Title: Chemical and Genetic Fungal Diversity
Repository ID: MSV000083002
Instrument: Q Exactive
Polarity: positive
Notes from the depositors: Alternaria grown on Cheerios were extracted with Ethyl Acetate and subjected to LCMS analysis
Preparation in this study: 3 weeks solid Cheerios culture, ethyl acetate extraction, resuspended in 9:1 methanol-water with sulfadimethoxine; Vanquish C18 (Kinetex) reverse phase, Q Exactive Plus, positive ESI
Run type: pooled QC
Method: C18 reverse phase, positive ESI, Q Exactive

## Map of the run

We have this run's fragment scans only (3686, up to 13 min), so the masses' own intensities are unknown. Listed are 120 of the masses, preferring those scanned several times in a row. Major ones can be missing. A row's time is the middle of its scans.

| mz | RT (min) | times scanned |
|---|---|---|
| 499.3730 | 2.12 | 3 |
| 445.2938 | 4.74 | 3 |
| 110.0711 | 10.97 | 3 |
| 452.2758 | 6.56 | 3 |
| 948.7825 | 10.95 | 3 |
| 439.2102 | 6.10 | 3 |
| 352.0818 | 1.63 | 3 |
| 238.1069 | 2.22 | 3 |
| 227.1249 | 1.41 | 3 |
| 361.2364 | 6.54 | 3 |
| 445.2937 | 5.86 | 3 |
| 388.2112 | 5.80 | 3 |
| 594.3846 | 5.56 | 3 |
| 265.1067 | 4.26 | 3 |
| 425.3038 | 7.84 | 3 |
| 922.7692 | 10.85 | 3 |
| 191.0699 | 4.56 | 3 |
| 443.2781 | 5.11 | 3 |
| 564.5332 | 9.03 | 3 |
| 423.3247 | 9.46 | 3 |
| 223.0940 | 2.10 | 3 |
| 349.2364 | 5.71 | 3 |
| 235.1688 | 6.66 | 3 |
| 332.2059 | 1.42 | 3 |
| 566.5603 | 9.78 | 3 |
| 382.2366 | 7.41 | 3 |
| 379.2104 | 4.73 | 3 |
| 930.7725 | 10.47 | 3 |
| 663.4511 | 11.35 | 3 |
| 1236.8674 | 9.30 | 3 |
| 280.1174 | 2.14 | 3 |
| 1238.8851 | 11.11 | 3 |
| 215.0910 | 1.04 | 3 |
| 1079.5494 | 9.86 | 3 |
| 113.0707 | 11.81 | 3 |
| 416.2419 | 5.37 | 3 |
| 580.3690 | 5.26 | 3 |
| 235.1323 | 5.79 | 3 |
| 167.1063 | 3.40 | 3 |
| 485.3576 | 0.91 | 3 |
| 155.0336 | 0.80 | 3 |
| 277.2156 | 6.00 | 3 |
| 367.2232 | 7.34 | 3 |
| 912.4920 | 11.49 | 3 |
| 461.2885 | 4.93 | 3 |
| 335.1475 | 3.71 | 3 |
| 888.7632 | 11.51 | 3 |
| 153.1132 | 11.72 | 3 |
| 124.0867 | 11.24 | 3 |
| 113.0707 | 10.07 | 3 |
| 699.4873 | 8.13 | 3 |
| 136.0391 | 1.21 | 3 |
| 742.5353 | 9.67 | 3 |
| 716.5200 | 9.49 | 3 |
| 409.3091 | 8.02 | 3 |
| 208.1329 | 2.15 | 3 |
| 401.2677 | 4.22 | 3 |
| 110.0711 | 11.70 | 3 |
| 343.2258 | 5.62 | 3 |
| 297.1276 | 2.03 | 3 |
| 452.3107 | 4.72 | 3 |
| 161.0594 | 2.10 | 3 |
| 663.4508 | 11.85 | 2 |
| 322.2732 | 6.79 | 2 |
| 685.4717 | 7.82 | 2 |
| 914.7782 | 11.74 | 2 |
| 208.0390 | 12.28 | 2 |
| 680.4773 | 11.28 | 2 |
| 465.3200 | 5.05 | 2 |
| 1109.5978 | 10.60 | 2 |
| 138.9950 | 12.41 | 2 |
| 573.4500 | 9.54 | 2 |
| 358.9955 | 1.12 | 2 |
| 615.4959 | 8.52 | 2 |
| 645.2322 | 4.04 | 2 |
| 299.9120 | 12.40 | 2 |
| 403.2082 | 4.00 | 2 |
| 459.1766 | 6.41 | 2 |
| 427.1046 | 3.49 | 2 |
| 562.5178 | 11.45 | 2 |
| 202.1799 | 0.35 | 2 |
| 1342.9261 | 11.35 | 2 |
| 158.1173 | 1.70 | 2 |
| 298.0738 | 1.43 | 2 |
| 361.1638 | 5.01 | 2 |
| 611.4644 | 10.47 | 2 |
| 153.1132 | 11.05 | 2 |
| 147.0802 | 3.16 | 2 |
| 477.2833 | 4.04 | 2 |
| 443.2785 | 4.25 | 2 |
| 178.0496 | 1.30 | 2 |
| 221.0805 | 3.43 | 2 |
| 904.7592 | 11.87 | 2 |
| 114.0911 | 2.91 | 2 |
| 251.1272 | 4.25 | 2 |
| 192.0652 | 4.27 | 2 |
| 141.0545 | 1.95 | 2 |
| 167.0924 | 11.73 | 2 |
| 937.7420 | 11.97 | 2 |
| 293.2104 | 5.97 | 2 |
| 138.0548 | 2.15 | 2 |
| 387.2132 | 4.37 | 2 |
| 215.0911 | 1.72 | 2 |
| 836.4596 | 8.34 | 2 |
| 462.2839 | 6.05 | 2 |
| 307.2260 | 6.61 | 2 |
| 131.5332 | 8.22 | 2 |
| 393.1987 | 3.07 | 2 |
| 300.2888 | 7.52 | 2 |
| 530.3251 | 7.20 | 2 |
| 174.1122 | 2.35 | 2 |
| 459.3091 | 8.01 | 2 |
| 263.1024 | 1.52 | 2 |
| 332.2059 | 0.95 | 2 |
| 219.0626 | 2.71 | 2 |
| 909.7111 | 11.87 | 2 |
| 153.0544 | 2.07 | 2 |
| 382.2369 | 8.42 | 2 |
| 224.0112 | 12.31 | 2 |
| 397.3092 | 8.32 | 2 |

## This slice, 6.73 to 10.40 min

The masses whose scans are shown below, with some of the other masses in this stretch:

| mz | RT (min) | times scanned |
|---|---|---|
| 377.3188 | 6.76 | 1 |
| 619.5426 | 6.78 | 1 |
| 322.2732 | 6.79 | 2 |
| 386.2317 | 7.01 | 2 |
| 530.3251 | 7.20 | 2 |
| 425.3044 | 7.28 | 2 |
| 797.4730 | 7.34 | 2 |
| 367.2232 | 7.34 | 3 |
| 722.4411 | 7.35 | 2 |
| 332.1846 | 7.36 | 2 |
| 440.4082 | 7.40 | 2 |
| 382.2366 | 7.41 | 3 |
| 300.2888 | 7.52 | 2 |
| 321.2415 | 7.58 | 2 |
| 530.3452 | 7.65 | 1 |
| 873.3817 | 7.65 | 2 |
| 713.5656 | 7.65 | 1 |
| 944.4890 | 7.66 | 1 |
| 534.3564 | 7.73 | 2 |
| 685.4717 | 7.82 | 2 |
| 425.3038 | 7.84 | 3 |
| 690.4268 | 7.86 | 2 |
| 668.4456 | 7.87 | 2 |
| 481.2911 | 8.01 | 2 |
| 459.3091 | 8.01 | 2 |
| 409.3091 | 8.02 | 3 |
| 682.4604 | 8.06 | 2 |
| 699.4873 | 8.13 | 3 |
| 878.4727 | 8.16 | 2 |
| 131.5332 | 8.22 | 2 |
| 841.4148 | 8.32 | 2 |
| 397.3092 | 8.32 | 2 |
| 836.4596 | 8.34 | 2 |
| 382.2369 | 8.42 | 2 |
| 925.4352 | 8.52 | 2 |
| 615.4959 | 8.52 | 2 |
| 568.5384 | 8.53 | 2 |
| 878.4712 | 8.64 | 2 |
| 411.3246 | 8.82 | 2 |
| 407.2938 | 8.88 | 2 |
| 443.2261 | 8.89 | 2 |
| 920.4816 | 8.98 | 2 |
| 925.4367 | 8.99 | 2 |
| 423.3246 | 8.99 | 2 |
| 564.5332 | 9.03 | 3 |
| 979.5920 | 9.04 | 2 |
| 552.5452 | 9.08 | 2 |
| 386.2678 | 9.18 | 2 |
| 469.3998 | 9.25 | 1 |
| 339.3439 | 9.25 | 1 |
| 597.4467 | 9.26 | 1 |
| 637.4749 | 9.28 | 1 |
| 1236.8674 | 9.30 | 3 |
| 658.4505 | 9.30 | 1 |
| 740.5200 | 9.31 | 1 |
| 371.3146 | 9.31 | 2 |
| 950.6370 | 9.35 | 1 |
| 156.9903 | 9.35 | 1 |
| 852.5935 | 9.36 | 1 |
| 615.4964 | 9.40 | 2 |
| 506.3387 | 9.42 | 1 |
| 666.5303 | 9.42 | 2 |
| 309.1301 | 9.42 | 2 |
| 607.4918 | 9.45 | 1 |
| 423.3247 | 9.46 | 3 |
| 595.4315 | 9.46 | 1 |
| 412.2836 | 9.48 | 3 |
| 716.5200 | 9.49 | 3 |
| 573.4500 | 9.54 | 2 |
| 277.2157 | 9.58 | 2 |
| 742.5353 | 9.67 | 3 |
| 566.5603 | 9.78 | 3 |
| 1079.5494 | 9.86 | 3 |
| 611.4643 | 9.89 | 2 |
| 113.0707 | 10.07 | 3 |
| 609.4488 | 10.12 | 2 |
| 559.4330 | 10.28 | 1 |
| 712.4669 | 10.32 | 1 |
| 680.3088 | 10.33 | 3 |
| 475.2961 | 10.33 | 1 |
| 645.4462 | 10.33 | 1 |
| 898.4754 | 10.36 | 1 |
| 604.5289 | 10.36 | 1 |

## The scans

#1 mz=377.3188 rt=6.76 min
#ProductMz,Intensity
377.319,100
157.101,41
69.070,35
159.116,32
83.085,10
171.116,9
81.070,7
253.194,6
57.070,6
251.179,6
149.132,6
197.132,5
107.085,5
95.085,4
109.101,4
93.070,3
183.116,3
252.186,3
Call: Composition C28H41+; not identified further. Confidence 0.99.
Peak assignments:
57.070 C4H9+
69.070 C5H9+
81.070 C6H9+
83.085 C6H11+
93.070 C7H9+
95.085 C7H11+
107.085 C8H11+
109.101 C8H13+
149.132 C11H17+
157.101 C12H13+
159.116 C12H15+
171.116 C13H15+
183.116 C14H15+
197.132 C15H17+
251.179 C19H23+
253.194 C19H25+
377.319 C28H41+ (precursor)
Candidates for C28H44O2 [M+H-2H2O]+, with the chance of each:
CC1=C(C=CC2=CCCC3(C)C2CCC3C(C)C=CC(C)C(C)C)CC(O)CC1O (0.06)
CC(C)C(C)C=CC(C)C1CCC2C3=C(CCC21C)C1(C)CCC(O)CC1(O)C=C3 (in silico) (0.05)
something else (0.89)

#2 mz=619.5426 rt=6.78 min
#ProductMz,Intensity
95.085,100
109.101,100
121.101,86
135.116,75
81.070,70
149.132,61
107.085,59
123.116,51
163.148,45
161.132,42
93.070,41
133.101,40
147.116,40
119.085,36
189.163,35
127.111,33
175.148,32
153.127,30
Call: Level 4: C43H71O2+.
Peak assignments:
81.070 C6H9+
93.070 C7H9+
95.085 C7H11+
107.085 C8H11+
109.101 C8H13+
119.085 C9H11+
121.101 C9H13+
123.116 C9H15+
127.111 C8H15O+
133.101 C10H13+
135.116 C10H15+
147.116 C11H15+
149.132 C11H17+
153.127 C10H17O+
161.132 C12H17+
163.148 C12H19+
175.148 C13H19+
189.163 C14H21+

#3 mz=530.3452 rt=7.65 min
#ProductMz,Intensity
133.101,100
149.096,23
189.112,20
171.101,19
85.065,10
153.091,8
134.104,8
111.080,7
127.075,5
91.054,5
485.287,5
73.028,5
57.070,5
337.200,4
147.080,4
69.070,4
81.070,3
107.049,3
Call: Ion C31H48NO6+, likely [M+NH4]+ of C31H44O6; structure open. Confidence 0.89. Class: Benzene and substituted derivatives.
Peak assignments:
57.070 C4H9+
73.028 C3H5O2+
85.065 C5H9O+
91.054 C7H7+
111.080 C7H11O+
127.075 C7H11O2+
133.101 C10H13+
147.080 C10H11O+
149.096 C10H13O+
153.091 C9H13O2+
171.101 C9H15O3+
189.112 C9H17O4+
337.200 C19H29O5+
485.287 C29H41O6+

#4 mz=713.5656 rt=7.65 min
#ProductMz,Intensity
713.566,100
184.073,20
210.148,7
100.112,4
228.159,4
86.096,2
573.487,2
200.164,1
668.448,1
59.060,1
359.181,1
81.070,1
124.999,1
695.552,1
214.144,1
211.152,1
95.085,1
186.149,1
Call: Fragments with one fitting formula: 100.112 C6H14N+, 86.096 C5H12N+, 59.060 C2H7N2+.

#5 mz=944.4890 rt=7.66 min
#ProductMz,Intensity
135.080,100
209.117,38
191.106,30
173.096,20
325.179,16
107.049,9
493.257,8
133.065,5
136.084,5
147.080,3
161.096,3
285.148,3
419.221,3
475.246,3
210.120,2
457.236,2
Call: Ion C57H70NO11+, likely [M+NH4]+ of C57H66O11; structure open. Confidence 0.85.
Peak assignments:
107.049 C7H7O+
133.065 C9H9O+
135.080 C9H11O+
173.096 C12H13O+
191.106 C12H15O2+
209.117 C12H17O3+
325.179 C21H25O3+
493.257 C30H37O6+
Candidates for C57H66O11 [M+NH4]+, with the chance of each:
CC(C)(c1ccc(OCC(O)CO)cc1)c1ccc(OCC(O)COc2ccc(C(C)(C)c3ccc(OCC(O)COc4ccc(C(C)(C)c5ccc(OCC6CO6)cc5)cc4)cc3)cc2)cc1 (in silico) (0.16)
something else (0.84)

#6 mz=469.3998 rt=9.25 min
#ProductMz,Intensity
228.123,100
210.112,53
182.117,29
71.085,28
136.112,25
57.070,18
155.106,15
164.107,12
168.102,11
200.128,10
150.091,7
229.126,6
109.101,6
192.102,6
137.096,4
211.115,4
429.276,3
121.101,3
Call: Candidate ion formulas, none certain: C27H53N2O4+ 0.32. Fragments with one fitting formula: 164.107 C10H14NO+, 155.106 C9H15O2+, 150.091 C9H12NO+, 136.112 C9H14N+, 109.101 C8H13+, 71.085 C5H11+, 57.070 C4H9+.

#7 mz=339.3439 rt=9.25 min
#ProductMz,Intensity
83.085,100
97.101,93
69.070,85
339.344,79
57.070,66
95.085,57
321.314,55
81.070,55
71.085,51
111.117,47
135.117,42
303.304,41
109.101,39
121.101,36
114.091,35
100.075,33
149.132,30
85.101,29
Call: Ion C22H44NO+, likely [M+H]+ of C22H43NO; structure open. The selected precursor is its M+1 isotope peak. Confidence 0.85.

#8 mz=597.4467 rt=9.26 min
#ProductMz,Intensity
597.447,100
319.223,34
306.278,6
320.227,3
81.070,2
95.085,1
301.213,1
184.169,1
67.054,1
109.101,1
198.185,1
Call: Tentative composition C36H62NaO5+. Confidence 0.64.
Peak assignments:
81.070 C6H9+
95.085 C7H11+
319.223 C18H32NaO3+
597.447 C36H62NaO5+ (precursor)
Candidates for C36H62O5 [M+Na]+, with the chance of each:
CCC=CCC=CCC(O)CCCCCCCCC(=O)OC(CC=CCC=CCC)CCCCCCCCC(=O)O (0.10)
CCC=CCCC(O)CC=CCCCCCCCC(=O)OC(CC=CCCCCCCCC(=O)O)CCC=CCC (0.05)
something else (0.85)

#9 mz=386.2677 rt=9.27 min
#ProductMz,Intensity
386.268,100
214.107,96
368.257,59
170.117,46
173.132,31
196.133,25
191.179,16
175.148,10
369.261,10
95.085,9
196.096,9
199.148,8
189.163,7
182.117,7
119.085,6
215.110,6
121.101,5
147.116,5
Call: Ion C24H36NO3+, likely [M+H]+ of C24H35NO3; structure open. Confidence 0.92.
Peak assignments:
95.085 C7H11+
119.085 C9H11+
121.101 C9H13+
147.116 C11H15+
170.117 C9H16NO2+
173.132 C13H17+
175.148 C13H19+
182.117 C10H16NO2+
189.163 C14H21+
191.179 C14H23+
196.096 C10H14NO3+
196.133 C11H18NO2+
199.148 C15H19+
368.257 C24H34NO2+
386.268 C24H36NO3+ (precursor)

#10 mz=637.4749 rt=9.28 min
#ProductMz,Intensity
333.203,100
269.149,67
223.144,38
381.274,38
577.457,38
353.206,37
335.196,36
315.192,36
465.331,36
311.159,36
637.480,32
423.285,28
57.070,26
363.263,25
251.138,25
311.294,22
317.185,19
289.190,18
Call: Fragments with one fitting formula: 57.070 C4H9+.

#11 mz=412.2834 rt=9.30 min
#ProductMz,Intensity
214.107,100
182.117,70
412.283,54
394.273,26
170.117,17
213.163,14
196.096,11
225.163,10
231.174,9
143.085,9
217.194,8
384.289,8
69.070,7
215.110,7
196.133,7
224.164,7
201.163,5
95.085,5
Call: Composition C26H38NO3+; not identified further. Confidence 0.99. Class: Prenol lipids.
Peak assignments:
69.070 C5H9+
95.085 C7H11+
143.085 C11H11+
170.117 C9H16NO2+
182.117 C10H16NO2+
196.096 C10H14NO3+
196.133 C11H18NO2+
201.163 C15H21+
213.163 C16H21+
217.194 C16H25+
224.164 C13H22NO2+
225.163 C17H21+
231.174 C16H23O+
384.289 C25H38NO2+
394.273 C26H36NO2+
412.283 C26H38NO3+ (precursor)

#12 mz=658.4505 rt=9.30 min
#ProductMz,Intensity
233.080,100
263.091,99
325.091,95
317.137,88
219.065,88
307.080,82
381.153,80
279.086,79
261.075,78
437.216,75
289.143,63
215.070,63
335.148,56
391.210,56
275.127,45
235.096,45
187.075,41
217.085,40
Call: Tentative composition C35H64NO10+. Confidence 0.67.
Peak assignments:
187.075 C12H11O2+
215.070 C13H11O3+
217.085 C13H13O3+
219.065 C12H11O4+
233.080 C13H13O4+
235.096 C13H15O4+
261.075 C14H13O5+
263.091 C14H15O5+
275.127 C16H19O4+
279.086 C14H15O6+
289.143 C17H21O4+
307.080 C15H15O7+
317.137 C18H21O5+
325.091 C15H17O8+
335.148 C18H23O6+

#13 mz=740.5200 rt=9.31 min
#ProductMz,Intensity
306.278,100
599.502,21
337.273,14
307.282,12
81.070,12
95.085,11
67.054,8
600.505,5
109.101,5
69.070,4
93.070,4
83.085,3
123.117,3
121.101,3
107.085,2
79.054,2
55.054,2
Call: Ion C41H75NO8P+, likely [M+H]+ of C41H74NO8P; structure open. Confidence 0.99. Class: Glycerophospholipids.
Peak assignments:
67.054 C5H7+
69.070 C5H9+
81.070 C6H9+
95.085 C7H11+
109.101 C8H13+
306.278 C20H36NO+
337.273 C21H37O3+
599.502 C39H67O4+

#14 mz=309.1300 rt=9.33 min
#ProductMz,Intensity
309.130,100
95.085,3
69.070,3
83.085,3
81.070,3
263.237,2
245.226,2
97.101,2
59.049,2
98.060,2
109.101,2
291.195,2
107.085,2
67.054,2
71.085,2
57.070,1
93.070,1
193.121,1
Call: Ion C14H22NaO6+, likely [M+Na]+ of C14H22O6; structure open. Confidence 0.73.
Peak assignments:
57.070 C4H9+
59.049 C3H7O+
67.054 C5H7+
69.070 C5H9+
71.085 C5H11+
81.070 C6H9+
83.085 C6H11+
93.070 C7H9+
95.085 C7H11+
97.101 C7H13+
107.085 C8H11+
109.101 C8H13+
193.121 C12H17O2+
309.130 C14H22NaO6+ (precursor)

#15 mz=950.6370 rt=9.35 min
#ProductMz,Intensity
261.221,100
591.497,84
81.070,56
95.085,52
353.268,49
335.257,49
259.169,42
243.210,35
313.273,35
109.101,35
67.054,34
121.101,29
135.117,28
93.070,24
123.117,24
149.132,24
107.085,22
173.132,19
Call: Fragments with one fitting formula: 173.132 C13H17+, 149.132 C11H17+, 135.117 C10H15+, 123.117 C9H15+, 121.101 C9H13+, 109.101 C8H13+, 107.085 C8H11+, 95.085 C7H11+, 93.070 C7H9+, 81.070 C6H9+, 67.054 C5H7+.

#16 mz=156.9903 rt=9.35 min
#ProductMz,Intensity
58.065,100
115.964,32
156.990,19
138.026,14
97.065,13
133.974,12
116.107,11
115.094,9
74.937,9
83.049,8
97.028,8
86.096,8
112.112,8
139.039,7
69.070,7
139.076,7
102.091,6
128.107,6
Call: No confident match or formula.

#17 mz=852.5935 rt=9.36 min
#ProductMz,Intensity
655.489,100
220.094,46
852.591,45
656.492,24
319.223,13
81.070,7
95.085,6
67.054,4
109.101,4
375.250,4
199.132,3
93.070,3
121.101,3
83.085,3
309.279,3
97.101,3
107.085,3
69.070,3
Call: Fragments with one fitting formula: 95.085 C7H11+, 81.070 C6H9+.

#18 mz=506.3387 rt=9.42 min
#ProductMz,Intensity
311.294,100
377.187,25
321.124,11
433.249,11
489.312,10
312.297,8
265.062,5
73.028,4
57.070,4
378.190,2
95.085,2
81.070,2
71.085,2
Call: Tentative composition C29H49NO4P+.

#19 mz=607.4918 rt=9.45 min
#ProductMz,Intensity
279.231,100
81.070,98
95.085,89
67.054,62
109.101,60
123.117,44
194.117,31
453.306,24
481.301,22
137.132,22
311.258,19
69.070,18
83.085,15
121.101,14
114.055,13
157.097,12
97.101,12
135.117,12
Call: Tentative composition C37H67O6+.
Peak assignments:
67.054 C5H7+
69.070 C5H9+
81.070 C6H9+
83.085 C6H11+
95.085 C7H11+
97.101 C7H13+
109.101 C8H13+
121.101 C9H13+
123.117 C9H15+
135.117 C10H15+
137.132 C10H17+
279.231 C18H31O2+
311.258 C19H35O3+

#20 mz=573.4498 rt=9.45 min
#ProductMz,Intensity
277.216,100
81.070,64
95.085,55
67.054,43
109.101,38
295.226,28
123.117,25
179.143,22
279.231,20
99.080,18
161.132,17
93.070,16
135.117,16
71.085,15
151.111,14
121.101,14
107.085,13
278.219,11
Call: Tentative composition C36H61O5+. Confidence 0.55.
Peak assignments:
67.054 C5H7+
71.085 C5H11+
81.070 C6H9+
93.070 C7H9+
95.085 C7H11+
99.080 C6H11O+
107.085 C8H11+
109.101 C8H13+
121.101 C9H13+
123.117 C9H15+
135.117 C10H15+
151.111 C10H15O+
161.132 C12H17+
179.143 C12H19O+
277.216 C18H29O2+
279.231 C18H31O2+
295.226 C18H31O3+

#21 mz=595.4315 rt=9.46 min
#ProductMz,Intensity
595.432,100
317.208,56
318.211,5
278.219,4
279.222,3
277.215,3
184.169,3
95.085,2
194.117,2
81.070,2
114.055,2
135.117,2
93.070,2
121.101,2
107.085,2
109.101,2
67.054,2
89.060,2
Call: Ion C36H60NaO5+, likely [M+Na]+ of C36H60O5; structure open. Confidence 0.80.
Peak assignments:
81.070 C6H9+
95.085 C7H11+
277.215 C18H29O2+
317.208 C18H30NaO3+
595.432 C36H60NaO5+ (precursor)

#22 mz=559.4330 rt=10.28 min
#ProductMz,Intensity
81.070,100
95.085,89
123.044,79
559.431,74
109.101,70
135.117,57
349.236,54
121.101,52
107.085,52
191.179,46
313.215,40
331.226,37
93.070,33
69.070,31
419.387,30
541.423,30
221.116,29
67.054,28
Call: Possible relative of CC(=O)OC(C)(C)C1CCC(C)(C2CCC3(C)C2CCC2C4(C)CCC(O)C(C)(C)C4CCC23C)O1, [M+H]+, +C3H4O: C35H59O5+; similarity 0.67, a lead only. Candidate ion formulas, none certain: C35H59O5+ 0.88. Assuming C35H59O5+: peaks explained: 541.423 C35H57O4+, 419.387 C28H51O2+, 349.236 C21H33O4+, 331.226 C21H31O3+, 313.215 C21H29O2+, 221.116 C13H17O3+, 191.179 C14H23+, 135.117 C10H15+, 123.044 C7H7O2+, 121.101 C9H13+, 109.101 C8H13+, 107.085 C8H11+, 95.085 C7H11+, 93.070 C7H9+, 81.070 C6H9+, 69.070 C5H9+, 67.054 C5H7+. Mass differences fit H2O to 541.423.

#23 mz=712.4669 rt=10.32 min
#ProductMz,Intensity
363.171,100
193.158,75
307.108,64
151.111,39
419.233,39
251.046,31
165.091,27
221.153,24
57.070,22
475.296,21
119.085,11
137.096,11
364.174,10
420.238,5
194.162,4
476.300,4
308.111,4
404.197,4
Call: Candidate ion formulas, none certain: C42H67NO6P+ 0.12. Fragments with one fitting formula: 151.111 C10H15O+, 137.096 C9H13O+, 119.085 C9H11+, 57.070 C4H9+.

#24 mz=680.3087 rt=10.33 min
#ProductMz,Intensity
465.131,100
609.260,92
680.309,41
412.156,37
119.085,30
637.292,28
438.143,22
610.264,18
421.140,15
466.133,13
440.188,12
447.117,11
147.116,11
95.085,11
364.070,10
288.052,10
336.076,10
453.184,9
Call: Fragments with one fitting formula: 147.116 C11H15+, 119.085 C9H11+, 95.085 C7H11+.

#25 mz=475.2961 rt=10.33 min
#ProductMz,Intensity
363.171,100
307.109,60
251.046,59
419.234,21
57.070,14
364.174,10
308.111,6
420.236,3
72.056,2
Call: Ion C28H44O4P+, likely [M+H]+ of C28H43O4P; structure open. Confidence 0.90. Class: Organic phosphoric acids and derivatives.
Peak assignments:
57.070 C4H9+
251.046 C12H12O4P+
307.109 C16H20O4P+
363.171 C20H28O4P+
419.234 C24H36O4P+

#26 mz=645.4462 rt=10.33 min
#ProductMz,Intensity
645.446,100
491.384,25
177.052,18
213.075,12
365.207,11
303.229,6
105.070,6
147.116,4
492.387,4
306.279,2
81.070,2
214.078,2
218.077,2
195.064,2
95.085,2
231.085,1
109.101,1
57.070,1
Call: Tentative composition C40H62NaO5+. Confidence 0.51.
Peak assignments:
81.070 C6H9+
95.085 C7H11+
105.070 C8H9+
109.101 C8H13+
147.116 C11H15+
177.052 C8H10NaO3+
195.064 C10H11O4+
213.075 C10H13O5+
303.229 C18H32NaO2+
365.207 C22H30NaO3+
491.384 C32H52NaO2+
645.446 C40H62NaO5+ (precursor)

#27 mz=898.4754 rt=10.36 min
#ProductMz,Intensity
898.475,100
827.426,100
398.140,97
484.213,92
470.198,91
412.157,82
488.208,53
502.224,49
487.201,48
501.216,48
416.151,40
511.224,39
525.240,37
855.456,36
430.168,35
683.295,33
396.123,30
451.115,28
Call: Unassigned.

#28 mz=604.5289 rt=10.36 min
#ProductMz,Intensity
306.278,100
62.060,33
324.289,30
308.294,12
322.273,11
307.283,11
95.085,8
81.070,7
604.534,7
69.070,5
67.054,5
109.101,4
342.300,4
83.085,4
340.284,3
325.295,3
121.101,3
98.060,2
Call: Tentative composition C38H70NO4+. A better scan would help confirm this. Confidence 0.90.
Peak assignments:
62.060 C2H8NO+
67.054 C5H7+
69.070 C5H9+
81.070 C6H9+
83.085 C6H11+
95.085 C7H11+
109.101 C8H13+
306.278 C20H36NO+
308.294 C20H38NO+
322.273 C20H36NO2+
324.289 C20H38NO2+
342.300 C20H40NO3+
604.534 C38H70NO4+ (precursor)

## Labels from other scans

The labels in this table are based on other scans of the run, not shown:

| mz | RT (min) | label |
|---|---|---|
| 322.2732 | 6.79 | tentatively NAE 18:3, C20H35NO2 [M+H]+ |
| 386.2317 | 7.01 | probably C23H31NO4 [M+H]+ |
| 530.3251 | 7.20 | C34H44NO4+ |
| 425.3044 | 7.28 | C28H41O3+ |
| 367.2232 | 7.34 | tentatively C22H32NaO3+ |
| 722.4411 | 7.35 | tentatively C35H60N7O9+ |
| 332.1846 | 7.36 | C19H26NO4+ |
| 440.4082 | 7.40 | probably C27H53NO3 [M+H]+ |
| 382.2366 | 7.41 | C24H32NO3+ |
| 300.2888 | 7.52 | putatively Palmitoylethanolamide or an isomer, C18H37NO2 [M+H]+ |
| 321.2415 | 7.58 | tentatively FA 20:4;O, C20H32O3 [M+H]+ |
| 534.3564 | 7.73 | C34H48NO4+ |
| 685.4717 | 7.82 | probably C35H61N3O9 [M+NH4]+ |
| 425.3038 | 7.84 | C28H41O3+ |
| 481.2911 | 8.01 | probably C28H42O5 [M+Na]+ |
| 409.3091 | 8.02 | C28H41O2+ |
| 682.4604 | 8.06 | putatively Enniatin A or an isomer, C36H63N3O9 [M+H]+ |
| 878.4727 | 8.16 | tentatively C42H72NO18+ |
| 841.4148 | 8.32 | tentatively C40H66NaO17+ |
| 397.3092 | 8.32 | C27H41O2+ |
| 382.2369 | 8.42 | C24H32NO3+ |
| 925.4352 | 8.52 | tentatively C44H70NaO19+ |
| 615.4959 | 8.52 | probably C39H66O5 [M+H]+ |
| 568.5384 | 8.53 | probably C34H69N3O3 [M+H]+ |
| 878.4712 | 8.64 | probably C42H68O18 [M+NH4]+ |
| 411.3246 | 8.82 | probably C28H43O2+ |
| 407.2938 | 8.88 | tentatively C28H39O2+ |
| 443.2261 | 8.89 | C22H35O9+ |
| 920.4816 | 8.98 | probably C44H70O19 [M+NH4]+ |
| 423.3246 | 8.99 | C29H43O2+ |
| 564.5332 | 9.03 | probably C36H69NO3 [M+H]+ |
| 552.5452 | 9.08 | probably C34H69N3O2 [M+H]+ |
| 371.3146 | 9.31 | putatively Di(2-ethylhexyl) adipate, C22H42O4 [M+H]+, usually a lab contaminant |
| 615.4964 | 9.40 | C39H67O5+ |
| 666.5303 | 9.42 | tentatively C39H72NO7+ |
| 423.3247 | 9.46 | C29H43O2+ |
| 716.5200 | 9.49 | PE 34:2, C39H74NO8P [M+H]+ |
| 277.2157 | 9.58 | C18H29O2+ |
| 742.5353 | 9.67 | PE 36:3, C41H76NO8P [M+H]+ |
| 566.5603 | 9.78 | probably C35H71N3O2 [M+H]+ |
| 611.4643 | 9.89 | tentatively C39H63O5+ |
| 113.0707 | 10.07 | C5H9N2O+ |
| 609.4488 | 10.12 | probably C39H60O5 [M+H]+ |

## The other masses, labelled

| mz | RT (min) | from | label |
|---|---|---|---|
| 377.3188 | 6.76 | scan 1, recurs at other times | C28H41+ (perhaps background, or a peak's tail) |
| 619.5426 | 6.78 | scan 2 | C43H71O2+ |
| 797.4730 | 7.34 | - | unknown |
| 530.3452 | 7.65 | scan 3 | probably C31H44O6 [M+NH4]+ |
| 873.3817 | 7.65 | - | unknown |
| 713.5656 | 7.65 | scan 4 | unknown |
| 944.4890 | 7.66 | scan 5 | probably C57H66O11 [M+NH4]+ |
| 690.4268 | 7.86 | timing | probably [M+Na]+ of the molecule that gives 685.4717 (C35H61N3O9) |
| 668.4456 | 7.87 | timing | probably [M+H]+ of the molecule that gives 685.4717 (C35H61N3O9) |
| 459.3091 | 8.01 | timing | probably [M+H]+ of the molecule that gives 481.2911 (C28H42O5) |
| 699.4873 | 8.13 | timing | probably [M+NH4]+ of the molecule that gives 682.4604 (putatively Enniatin A or an isomer) |
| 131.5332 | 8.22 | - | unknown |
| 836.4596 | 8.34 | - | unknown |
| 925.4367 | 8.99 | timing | probably [M+Na]+ of the molecule that gives 920.4816 (C44H70O19) |
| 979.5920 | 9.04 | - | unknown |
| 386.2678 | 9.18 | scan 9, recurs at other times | probably C24H35NO3 [M+H]+ (perhaps background, or a peak's tail) |
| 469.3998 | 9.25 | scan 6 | unknown |
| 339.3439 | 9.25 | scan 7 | perhaps an isotope peak of C22H44NO+ |
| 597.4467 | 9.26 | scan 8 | tentatively C36H62NaO5+ |
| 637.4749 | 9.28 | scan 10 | unknown |
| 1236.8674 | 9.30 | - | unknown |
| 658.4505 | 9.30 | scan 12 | tentatively C35H64NO10+ |
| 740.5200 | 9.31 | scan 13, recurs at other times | probably C41H74NO8P [M+H]+ (perhaps background, or a peak's tail) |
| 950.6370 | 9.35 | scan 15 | unknown |
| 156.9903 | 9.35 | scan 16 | unknown |
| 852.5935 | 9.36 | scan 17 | unknown |
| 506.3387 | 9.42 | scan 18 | tentatively C29H49NO4P+ |
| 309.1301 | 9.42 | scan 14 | probably C14H22O6 [M+Na]+ |
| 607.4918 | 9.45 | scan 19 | tentatively C37H67O6+ |
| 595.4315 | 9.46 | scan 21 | probably C36H60O5 [M+Na]+ |
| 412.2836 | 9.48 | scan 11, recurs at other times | C26H38NO3+ (perhaps background, or a peak's tail) |
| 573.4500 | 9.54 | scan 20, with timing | probably [M+H]+ of the molecule that gives 595.4315 (C36H60O5) |
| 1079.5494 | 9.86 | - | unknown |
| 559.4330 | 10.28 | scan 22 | unknown |
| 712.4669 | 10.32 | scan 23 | unknown |
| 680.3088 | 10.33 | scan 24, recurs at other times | unknown (perhaps background, or a peak's tail) |
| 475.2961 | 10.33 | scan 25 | probably C28H43O4P [M+H]+ |
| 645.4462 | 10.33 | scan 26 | tentatively C40H62NaO5+ |
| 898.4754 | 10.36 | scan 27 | unknown |
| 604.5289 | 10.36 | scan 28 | tentatively C38H70NO4+ |

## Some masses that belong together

- At 7.82 min, 3 masses probably come from one molecule, C35H61N3O9: 685.4717 [M+NH4]+, 668.4456 [M+H]+ and 690.4268 [M+Na]+.
- At 8.01 min, 2 masses probably come from one molecule, C28H42O5: 481.2911 [M+Na]+ and 459.3091 [M+H]+.
- At 8.06 min, 2 masses probably come from one molecule, putatively Enniatin A or an isomer (C36H63N3O9): 682.4604 [M+H]+ and 699.4873 [M+NH4]+.
- At 8.98 min, 2 masses probably come from one molecule, C44H70O19: 920.4816 [M+NH4]+ and 925.4367 [M+Na]+.
- At 9.46 min, 2 masses probably come from one molecule, C36H60O5: 595.4315 [M+Na]+ and 573.4500 [M+H]+.